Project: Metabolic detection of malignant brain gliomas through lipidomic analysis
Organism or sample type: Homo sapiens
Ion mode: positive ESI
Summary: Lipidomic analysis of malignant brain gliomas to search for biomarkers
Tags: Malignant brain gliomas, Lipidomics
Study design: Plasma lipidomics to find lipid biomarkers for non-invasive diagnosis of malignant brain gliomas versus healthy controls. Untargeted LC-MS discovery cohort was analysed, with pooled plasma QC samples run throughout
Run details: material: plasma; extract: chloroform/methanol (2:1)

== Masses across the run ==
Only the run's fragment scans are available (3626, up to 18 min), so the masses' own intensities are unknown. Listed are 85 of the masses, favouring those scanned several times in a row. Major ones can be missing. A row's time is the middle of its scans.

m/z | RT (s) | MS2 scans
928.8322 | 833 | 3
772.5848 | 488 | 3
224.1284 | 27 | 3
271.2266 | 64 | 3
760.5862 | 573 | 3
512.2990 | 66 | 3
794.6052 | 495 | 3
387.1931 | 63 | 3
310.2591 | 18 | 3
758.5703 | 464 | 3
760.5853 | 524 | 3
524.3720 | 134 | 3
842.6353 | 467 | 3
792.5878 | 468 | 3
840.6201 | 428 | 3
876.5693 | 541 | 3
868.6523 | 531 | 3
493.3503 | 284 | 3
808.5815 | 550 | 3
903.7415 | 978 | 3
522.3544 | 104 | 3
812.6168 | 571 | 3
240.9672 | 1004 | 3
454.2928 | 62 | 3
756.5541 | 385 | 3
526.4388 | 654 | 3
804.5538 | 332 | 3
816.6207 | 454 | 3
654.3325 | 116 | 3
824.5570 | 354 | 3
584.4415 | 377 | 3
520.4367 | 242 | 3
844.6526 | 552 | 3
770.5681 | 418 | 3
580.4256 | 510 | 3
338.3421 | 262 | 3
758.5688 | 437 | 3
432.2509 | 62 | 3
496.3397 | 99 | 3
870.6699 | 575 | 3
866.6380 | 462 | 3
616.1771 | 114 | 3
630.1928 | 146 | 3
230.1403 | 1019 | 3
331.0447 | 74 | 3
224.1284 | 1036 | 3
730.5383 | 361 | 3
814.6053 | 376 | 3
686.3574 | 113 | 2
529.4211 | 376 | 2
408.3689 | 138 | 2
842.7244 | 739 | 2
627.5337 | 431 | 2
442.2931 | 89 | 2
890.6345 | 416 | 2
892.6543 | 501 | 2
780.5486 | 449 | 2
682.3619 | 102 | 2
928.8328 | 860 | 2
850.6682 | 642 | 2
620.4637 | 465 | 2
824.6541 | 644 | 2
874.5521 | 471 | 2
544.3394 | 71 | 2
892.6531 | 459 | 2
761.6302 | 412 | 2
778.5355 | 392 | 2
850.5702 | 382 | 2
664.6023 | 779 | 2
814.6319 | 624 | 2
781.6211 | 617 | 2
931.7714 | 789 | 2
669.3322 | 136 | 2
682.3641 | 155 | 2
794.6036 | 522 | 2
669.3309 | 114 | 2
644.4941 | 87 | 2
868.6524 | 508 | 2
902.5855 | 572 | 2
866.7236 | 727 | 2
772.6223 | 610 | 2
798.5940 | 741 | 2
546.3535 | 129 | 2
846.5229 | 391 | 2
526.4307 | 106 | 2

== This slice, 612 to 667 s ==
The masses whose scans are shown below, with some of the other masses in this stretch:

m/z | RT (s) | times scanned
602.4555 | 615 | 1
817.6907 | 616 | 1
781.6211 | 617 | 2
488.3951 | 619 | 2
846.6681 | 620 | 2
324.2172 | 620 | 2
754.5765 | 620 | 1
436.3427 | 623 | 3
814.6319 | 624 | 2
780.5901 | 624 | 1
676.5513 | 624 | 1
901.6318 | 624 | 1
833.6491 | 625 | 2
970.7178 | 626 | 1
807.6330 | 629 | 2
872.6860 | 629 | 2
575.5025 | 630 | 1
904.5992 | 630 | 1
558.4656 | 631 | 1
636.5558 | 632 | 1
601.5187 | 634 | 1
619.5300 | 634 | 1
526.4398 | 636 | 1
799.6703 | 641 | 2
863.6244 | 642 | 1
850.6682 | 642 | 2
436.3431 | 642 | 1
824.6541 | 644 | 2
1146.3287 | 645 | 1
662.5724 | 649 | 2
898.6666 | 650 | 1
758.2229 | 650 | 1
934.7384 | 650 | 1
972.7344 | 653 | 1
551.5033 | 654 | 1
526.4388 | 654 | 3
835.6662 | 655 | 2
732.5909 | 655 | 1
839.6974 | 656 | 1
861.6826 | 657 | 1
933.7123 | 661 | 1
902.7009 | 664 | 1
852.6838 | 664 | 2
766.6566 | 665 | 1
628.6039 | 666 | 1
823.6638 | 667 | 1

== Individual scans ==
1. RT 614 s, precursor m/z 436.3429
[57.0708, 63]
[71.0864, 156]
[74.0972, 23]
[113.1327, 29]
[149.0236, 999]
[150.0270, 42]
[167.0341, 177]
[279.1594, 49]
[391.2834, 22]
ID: Likely formula C26H42O4 ([M+NH4]+, ion C26H46NO4+). Class: Benzene and substituted derivatives.
Candidates for C26H42O4 [M+NH4]+, with the chance of each: Dinonyl phthalate, CCCCCCCCCOC(=O)c1ccccc1C(=O)OCCCCCCCCC 11%; Octyl decyl phthalate, CCCCCCCCCCOC(=O)c1ccccc1C(=O)OCCCCCCCC 5%; 1-O-heptyl 2-O-undecyl benzene-1,2-dicarboxylate, CCCCCCCCCCCOC(=O)c1ccccc1C(=O)OCCCCCCC 4%; bis(2-ethylheptyl) benzene-1,2-dicarboxylate, CCCCCC(CC)COC(=O)c1ccccc1C(=O)OCC(CC)CCCCC 3%; something else 77%
Assigned peaks: 279.1594 = C16H23O4+; 167.0341 = C8H7O4+; 149.0236 = C8H5O3+; 71.0864 = C5H11+; 57.0708 = C4H9+

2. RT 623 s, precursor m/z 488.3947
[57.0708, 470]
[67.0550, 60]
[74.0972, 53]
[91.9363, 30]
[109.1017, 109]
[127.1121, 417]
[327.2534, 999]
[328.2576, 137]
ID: Tentative composition C27H54NO6+.
Assigned peaks: 327.2534 = C19H35O4+; 127.1121 = C8H15O+; 109.1017 = C8H13+; 67.0550 = C5H7+; 57.0708 = C4H9+

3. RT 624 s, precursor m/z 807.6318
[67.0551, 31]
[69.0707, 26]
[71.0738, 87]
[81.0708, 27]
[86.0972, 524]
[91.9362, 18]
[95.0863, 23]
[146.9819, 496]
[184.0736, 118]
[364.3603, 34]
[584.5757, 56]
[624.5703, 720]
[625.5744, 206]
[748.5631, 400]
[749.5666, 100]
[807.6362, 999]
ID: Composition C45H89N2NaO6P+; not identified further.
Assigned peaks: 807.6362 = C45H89N2NaO6P+ precursor; 748.5631 = C42H80NNaO6P+ loss of C3H9N; 624.5703 = C40H75NNaO2+; 584.5757 = C38H75NNaO+; 364.3603 = C24H46NO+; 146.9819 = C2H5NaO4P+; 86.0972 = C5H12N+; 67.0551 = C5H7+

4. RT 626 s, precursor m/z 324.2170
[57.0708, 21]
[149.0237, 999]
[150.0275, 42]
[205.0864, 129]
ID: [M+NH4]+ of C18H26O4; a weak lead is 2-O-(3-methylbutyl) 1-O-pentyl benzene-1,2-dicarboxylate, CCCCCOC(=O)c1ccccc1C(=O)OCCC(C)C or something close to it.
Assigned peaks: 149.0237 = C8H5O3+

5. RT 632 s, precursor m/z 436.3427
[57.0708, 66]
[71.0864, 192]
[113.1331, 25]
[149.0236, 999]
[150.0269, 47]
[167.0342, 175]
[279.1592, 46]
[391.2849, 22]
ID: Likely formula C26H42O4 ([M+NH4]+, ion C26H46NO4+).
Candidates for C26H42O4 [M+NH4]+, with the chance of each: Dinonyl phthalate, CCCCCCCCCOC(=O)c1ccccc1C(=O)OCCCCCCCCC 11%; Octyl decyl phthalate, CCCCCCCCCCOC(=O)c1ccccc1C(=O)OCCCCCCCC 5%; 1-O-heptyl 2-O-undecyl benzene-1,2-dicarboxylate, CCCCCCCCCCCOC(=O)c1ccccc1C(=O)OCCCCCCC 4%; bis(2-ethylheptyl) benzene-1,2-dicarboxylate, CCCCCC(CC)COC(=O)c1ccccc1C(=O)OCC(CC)CCCCC 3%; something else 77%
Assigned peaks: 279.1592 = C16H23O4+; 167.0342 = C8H7O4+; 149.0236 = C8H5O3+; 71.0864 = C5H11+; 57.0708 = C4H9+

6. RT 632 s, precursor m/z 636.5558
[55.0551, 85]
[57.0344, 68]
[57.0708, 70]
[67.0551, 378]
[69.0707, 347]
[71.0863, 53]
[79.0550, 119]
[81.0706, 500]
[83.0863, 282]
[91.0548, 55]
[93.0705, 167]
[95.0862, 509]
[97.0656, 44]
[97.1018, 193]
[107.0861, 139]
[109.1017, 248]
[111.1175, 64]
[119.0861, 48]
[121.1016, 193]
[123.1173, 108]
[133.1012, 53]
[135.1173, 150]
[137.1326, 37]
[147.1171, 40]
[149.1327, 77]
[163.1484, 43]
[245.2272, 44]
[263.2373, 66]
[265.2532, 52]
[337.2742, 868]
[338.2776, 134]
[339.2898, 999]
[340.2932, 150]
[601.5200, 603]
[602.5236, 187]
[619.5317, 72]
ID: diacylglycerol; DG 18:1_18:2; C39H70O5; [M+NH4]+.
Assigned peaks: 619.5317 = C39H71O5+ loss of NH3; 601.5200 = C39H69O4+ loss of H2O + NH3; 339.2898 = C21H39O3+; 337.2742 = C21H37O3+; 265.2532 = C18H33O+; 263.2373 = C18H31O+; 245.2272 = C18H29+; 163.1484 = C12H19+; 149.1327 = C11H17+; 147.1171 = C11H15+; 135.1173 = C10H15+; 133.1012 = C10H13+; 123.1173 = C9H15+; 121.1016 = C9H13+; 119.0861 = C9H11+; 111.1175 = C8H15+; 109.1017 = C8H13+; 107.0861 = C8H11+; 97.1018 = C7H13+; 97.0656 = C6H9O+; 95.0862 = C7H11+; 93.0705 = C7H9+; 91.0548 = C7H7+; 83.0863 = C6H11+; 81.0706 = C6H9+; 79.0550 = C6H7+; 71.0863 = C5H11+; 69.0707 = C5H9+; 67.0551 = C5H7+; 57.0708 = C4H9+; 57.0344 = C3H5O+; 55.0551 = C4H7+

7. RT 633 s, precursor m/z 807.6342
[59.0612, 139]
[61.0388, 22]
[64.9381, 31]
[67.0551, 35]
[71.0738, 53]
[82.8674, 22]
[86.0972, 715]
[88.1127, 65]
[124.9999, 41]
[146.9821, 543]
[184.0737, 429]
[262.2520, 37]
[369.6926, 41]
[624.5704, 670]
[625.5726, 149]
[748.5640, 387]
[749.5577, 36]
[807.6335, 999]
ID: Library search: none. Formula: undetermined. Precursor loses C3H9N to 748.5640. By mass alone: 88.1127 C5H14N+, 86.0972 C5H12N+, 59.0612 C2H7N2+.

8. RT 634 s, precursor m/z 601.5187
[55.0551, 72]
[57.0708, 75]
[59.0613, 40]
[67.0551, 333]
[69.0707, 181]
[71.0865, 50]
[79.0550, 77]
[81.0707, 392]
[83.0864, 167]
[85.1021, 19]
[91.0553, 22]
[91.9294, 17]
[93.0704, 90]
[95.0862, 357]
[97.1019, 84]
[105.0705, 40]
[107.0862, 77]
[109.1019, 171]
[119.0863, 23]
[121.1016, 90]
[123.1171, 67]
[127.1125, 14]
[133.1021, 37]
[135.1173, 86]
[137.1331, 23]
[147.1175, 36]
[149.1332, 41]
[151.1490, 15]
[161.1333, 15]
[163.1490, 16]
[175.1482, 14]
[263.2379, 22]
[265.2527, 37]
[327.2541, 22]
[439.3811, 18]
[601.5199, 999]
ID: Comes out with scan 6, and the two masses fit one molecule, C39H70O5, as [M+NH4]+ there and [M+H-H2O]+ here. So this ion is probably C39H69O4+.
Assigned peaks: 601.5199 = C39H69O4+ precursor; 439.3811 = C27H51O4+; 327.2541 = C19H35O4+; 265.2527 = C18H33O+; 263.2379 = C18H31O+; 163.1490 = C12H19+; 149.1332 = C11H17+; 147.1175 = C11H15+; 137.1331 = C10H17+; 135.1173 = C10H15+; 133.1021 = C10H13+; 123.1171 = C9H15+; 121.1016 = C9H13+; 119.0863 = C9H11+; 109.1019 = C8H13+; 107.0862 = C8H11+; 105.0705 = C8H9+; 97.1019 = C7H13+; 95.0862 = C7H11+; 93.0704 = C7H9+; 91.0553 = C7H7+; 85.1021 = C6H13+; 83.0864 = C6H11+; 81.0707 = C6H9+; 79.0550 = C6H7+; 71.0865 = C5H11+; 69.0707 = C5H9+; 67.0551 = C5H7+; 57.0708 = C4H9+; 55.0551 = C4H7+

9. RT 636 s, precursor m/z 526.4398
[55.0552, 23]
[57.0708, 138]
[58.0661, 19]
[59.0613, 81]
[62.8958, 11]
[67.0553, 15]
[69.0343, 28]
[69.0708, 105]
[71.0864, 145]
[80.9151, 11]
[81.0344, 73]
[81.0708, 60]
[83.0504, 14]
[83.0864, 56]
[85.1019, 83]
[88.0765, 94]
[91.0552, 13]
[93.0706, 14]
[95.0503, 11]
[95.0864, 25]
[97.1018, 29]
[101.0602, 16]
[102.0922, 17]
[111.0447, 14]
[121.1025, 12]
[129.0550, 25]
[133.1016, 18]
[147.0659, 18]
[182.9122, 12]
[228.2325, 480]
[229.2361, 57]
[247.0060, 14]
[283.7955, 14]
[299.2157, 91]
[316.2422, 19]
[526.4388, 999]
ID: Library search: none. Formula: undetermined. By mass alone: 97.1018 C7H13+, 95.0864 C7H11+, 88.0765 C4H10NO+, 85.1019 C6H13+, 83.0864 C6H11+, 81.0708 C6H9+, 81.0344 C5H5O+, 71.0864 C5H11+, 69.0708 C5H9+, 69.0343 C4H5O+, 59.0613 C2H7N2+, 57.0708 C4H9+.

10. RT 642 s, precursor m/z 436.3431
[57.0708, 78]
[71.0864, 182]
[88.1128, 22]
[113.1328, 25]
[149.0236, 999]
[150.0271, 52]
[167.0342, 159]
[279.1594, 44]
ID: Likely formula C26H42O4 ([M+NH4]+, ion C26H46NO4+). Class: Benzene and substituted derivatives.
Candidates for C26H42O4 [M+NH4]+, with the chance of each: Dinonyl phthalate, CCCCCCCCCOC(=O)c1ccccc1C(=O)OCCCCCCCCC 11%; Octyl decyl phthalate, CCCCCCCCCCOC(=O)c1ccccc1C(=O)OCCCCCCCC 5%; 1-O-heptyl 2-O-undecyl benzene-1,2-dicarboxylate, CCCCCCCCCCCOC(=O)c1ccccc1C(=O)OCCCCCCC 4%; bis(2-ethylheptyl) benzene-1,2-dicarboxylate, CCCCCC(CC)COC(=O)c1ccccc1C(=O)OCC(CC)CCCCC 3%; something else 77%
Assigned peaks: 279.1594 = C16H23O4+; 167.0342 = C8H7O4+; 149.0236 = C8H5O3+; 71.0864 = C5H11+; 57.0708 = C4H9+

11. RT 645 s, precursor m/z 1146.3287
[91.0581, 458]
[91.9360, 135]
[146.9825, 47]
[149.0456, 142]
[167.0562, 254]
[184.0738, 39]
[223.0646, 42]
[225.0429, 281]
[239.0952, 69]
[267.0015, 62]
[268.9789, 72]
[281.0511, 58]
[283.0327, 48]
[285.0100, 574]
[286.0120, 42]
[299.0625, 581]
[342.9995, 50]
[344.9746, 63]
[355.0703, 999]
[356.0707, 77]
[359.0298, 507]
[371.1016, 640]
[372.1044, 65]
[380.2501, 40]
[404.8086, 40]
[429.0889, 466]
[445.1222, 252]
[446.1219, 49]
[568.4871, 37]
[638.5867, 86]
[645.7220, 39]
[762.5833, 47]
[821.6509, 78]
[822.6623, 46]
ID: Reads as siloxane background ion.

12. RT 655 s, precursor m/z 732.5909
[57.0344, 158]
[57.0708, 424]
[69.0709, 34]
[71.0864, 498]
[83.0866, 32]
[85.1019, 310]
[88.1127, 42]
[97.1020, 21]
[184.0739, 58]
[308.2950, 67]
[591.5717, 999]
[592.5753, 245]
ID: Composition C41H83NO7P+; not identified further.
Assigned peaks: 591.5717 = C39H75O3+; 308.2950 = C20H38NO+; 184.0739 = C5H15NO4P+; 88.1127 = C5H14N+; 85.1019 = C6H13+; 71.0864 = C5H11+; 57.0708 = C4H9+; 57.0344 = C3H5O+

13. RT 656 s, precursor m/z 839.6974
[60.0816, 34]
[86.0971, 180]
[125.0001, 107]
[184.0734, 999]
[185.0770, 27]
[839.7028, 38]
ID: [M+H]+ of SM 44:3;O2, C49H95N2O6P (rule-based lipid annotation).
Assigned peaks: 839.7028 = C49H96N2O6P+ precursor; 184.0734 = C5H15NO4P+; 125.0001 = C2H6O4P+; 86.0971 = C5H12N+

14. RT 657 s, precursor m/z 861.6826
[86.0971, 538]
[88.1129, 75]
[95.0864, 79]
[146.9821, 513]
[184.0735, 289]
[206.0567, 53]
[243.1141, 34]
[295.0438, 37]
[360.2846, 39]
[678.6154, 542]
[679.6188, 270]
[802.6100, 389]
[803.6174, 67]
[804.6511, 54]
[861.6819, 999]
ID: Comes out with scan 13, and the two masses fit one molecule, C49H95N2O6P, as [M+H]+ there and [M+Na]+ here. Likely the lipid SM 44:3;O2 (C49H95N2O6P, [M+Na]+). This ion alone may not settle the call.
Assigned peaks: 861.6819 = C49H95N2NaO6P+ precursor; 803.6174 = C46H87NNaO6P+•; 802.6100 = C46H86NNaO6P+ loss of C3H9N; 206.0567 = C5H14NNaO4P+; 146.9821 = C2H5NaO4P+; 95.0864 = C7H11+; 88.1129 = C5H14N+; 86.0971 = C5H12N+

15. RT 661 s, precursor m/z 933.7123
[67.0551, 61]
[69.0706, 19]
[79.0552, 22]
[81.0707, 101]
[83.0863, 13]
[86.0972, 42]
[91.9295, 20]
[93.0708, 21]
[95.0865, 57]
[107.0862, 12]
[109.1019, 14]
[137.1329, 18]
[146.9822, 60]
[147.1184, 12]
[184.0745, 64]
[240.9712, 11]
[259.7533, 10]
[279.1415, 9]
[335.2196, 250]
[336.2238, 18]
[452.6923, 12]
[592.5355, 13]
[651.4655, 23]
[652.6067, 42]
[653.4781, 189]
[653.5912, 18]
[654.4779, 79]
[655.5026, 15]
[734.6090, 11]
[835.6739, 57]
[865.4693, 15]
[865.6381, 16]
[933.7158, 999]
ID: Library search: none. Formula: undetermined. By mass alone: 137.1329 C10H17+, 109.1019 C8H13+, 95.0865 C7H11+, 93.0708 C7H9+, 86.0972 C5H12N+, 83.0863 C6H11+, 81.0707 C6H9+, 79.0552 C6H7+, 69.0706 C5H9+, 67.0551 C5H7+.

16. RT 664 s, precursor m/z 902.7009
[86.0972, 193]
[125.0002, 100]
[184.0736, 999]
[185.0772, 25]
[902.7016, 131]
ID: Likely formula C54H96NO7P ([M+H]+, ion C54H97NO7P+).
Assigned peaks: 902.7016 = C54H97NO7P+ precursor; 184.0736 = C5H15NO4P+; 125.0002 = C2H6O4P+; 86.0972 = C5H12N+

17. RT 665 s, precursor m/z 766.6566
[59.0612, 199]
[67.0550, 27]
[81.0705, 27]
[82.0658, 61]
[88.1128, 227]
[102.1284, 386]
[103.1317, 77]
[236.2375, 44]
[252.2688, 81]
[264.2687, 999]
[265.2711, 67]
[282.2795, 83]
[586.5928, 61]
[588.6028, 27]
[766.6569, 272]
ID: Likely the lipid HexCer 40:1;O2 (C46H89NO8, [M+H-H2O]+).
Assigned peaks: 766.6569 = C46H88NO7+ precursor; 586.5928 = C40H76NO+; 282.2795 = C18H36NO+; 264.2687 = C18H34N+; 252.2688 = C17H34N+; 236.2375 = C16H30N+; 102.1284 = C6H16N+; 88.1128 = C5H14N+; 82.0658 = C5H8N+

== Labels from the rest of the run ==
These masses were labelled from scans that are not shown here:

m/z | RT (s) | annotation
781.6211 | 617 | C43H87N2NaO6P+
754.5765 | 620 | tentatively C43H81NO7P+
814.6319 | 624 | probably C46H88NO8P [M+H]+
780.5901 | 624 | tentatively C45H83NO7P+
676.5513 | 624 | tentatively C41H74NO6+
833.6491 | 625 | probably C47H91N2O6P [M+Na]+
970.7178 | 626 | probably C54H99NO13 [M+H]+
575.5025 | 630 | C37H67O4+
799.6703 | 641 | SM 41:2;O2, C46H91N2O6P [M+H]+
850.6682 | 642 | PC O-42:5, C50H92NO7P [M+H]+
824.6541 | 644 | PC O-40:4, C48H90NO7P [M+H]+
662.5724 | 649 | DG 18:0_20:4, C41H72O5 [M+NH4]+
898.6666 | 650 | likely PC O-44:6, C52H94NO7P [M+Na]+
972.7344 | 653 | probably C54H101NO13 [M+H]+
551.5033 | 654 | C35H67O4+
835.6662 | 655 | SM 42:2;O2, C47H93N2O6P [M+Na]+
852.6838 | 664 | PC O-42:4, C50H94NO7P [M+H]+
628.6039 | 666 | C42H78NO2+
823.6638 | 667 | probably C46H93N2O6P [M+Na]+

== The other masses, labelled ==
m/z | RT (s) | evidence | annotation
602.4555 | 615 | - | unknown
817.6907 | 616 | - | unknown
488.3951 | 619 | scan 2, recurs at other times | tentatively C27H54NO6+ (perhaps background, or a peak's tail)
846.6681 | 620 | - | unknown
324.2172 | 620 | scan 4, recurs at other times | tentatively 2-O-(3-methylbutyl) 1-O-pentyl benzene-1,2-dicarboxylate or an isomer, C18H26O4 [M+NH4]+, usually a lab contaminant (perhaps background, or a peak's tail)
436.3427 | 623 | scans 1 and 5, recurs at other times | probably C26H42O4 [M+NH4]+ (perhaps background, or a peak's tail)
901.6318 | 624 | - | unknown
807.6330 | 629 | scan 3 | C45H89N2NaO6P+
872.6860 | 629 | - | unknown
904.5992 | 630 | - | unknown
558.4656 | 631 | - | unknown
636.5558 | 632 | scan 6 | DG 18:1_18:2, C39H70O5 [M+NH4]+
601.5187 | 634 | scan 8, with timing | probably [M+H-H2O]+ of the molecule that gives 636.5558 (DG 18:1_18:2)
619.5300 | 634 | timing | probably [M+H]+ of the molecule that gives 636.5558 (DG 18:1_18:2)
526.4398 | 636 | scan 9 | unknown
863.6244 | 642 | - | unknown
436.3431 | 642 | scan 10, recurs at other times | probably C26H42O4 [M+NH4]+ (perhaps background, or a peak's tail)
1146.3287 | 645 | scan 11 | probably a siloxane background ion
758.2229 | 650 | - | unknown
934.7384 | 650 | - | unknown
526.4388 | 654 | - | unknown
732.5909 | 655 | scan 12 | C41H83NO7P+
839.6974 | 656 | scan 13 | SM 44:3;O2, C49H95N2O6P [M+H]+
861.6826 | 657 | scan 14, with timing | probably [M+Na]+ of the molecule that gives 839.6974 (SM 44:3;O2)
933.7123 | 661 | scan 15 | unknown
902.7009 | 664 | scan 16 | probably C54H96NO7P [M+H]+
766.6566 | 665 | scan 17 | likely HexCer 40:1;O2, C46H89NO8 [M+H-H2O]+

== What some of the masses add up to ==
- At 632 s, 3 masses probably come from one molecule, DG 18:1_18:2 (C39H70O5): 636.5558 [M+NH4]+, 619.5300 [M+H]+ and 601.5187 [M+H-H2O]+.
- At 656 s, 2 masses probably come from one molecule, SM 44:3;O2 (C49H95N2O6P): 839.6974 [M+H]+ and 861.6826 [M+Na]+.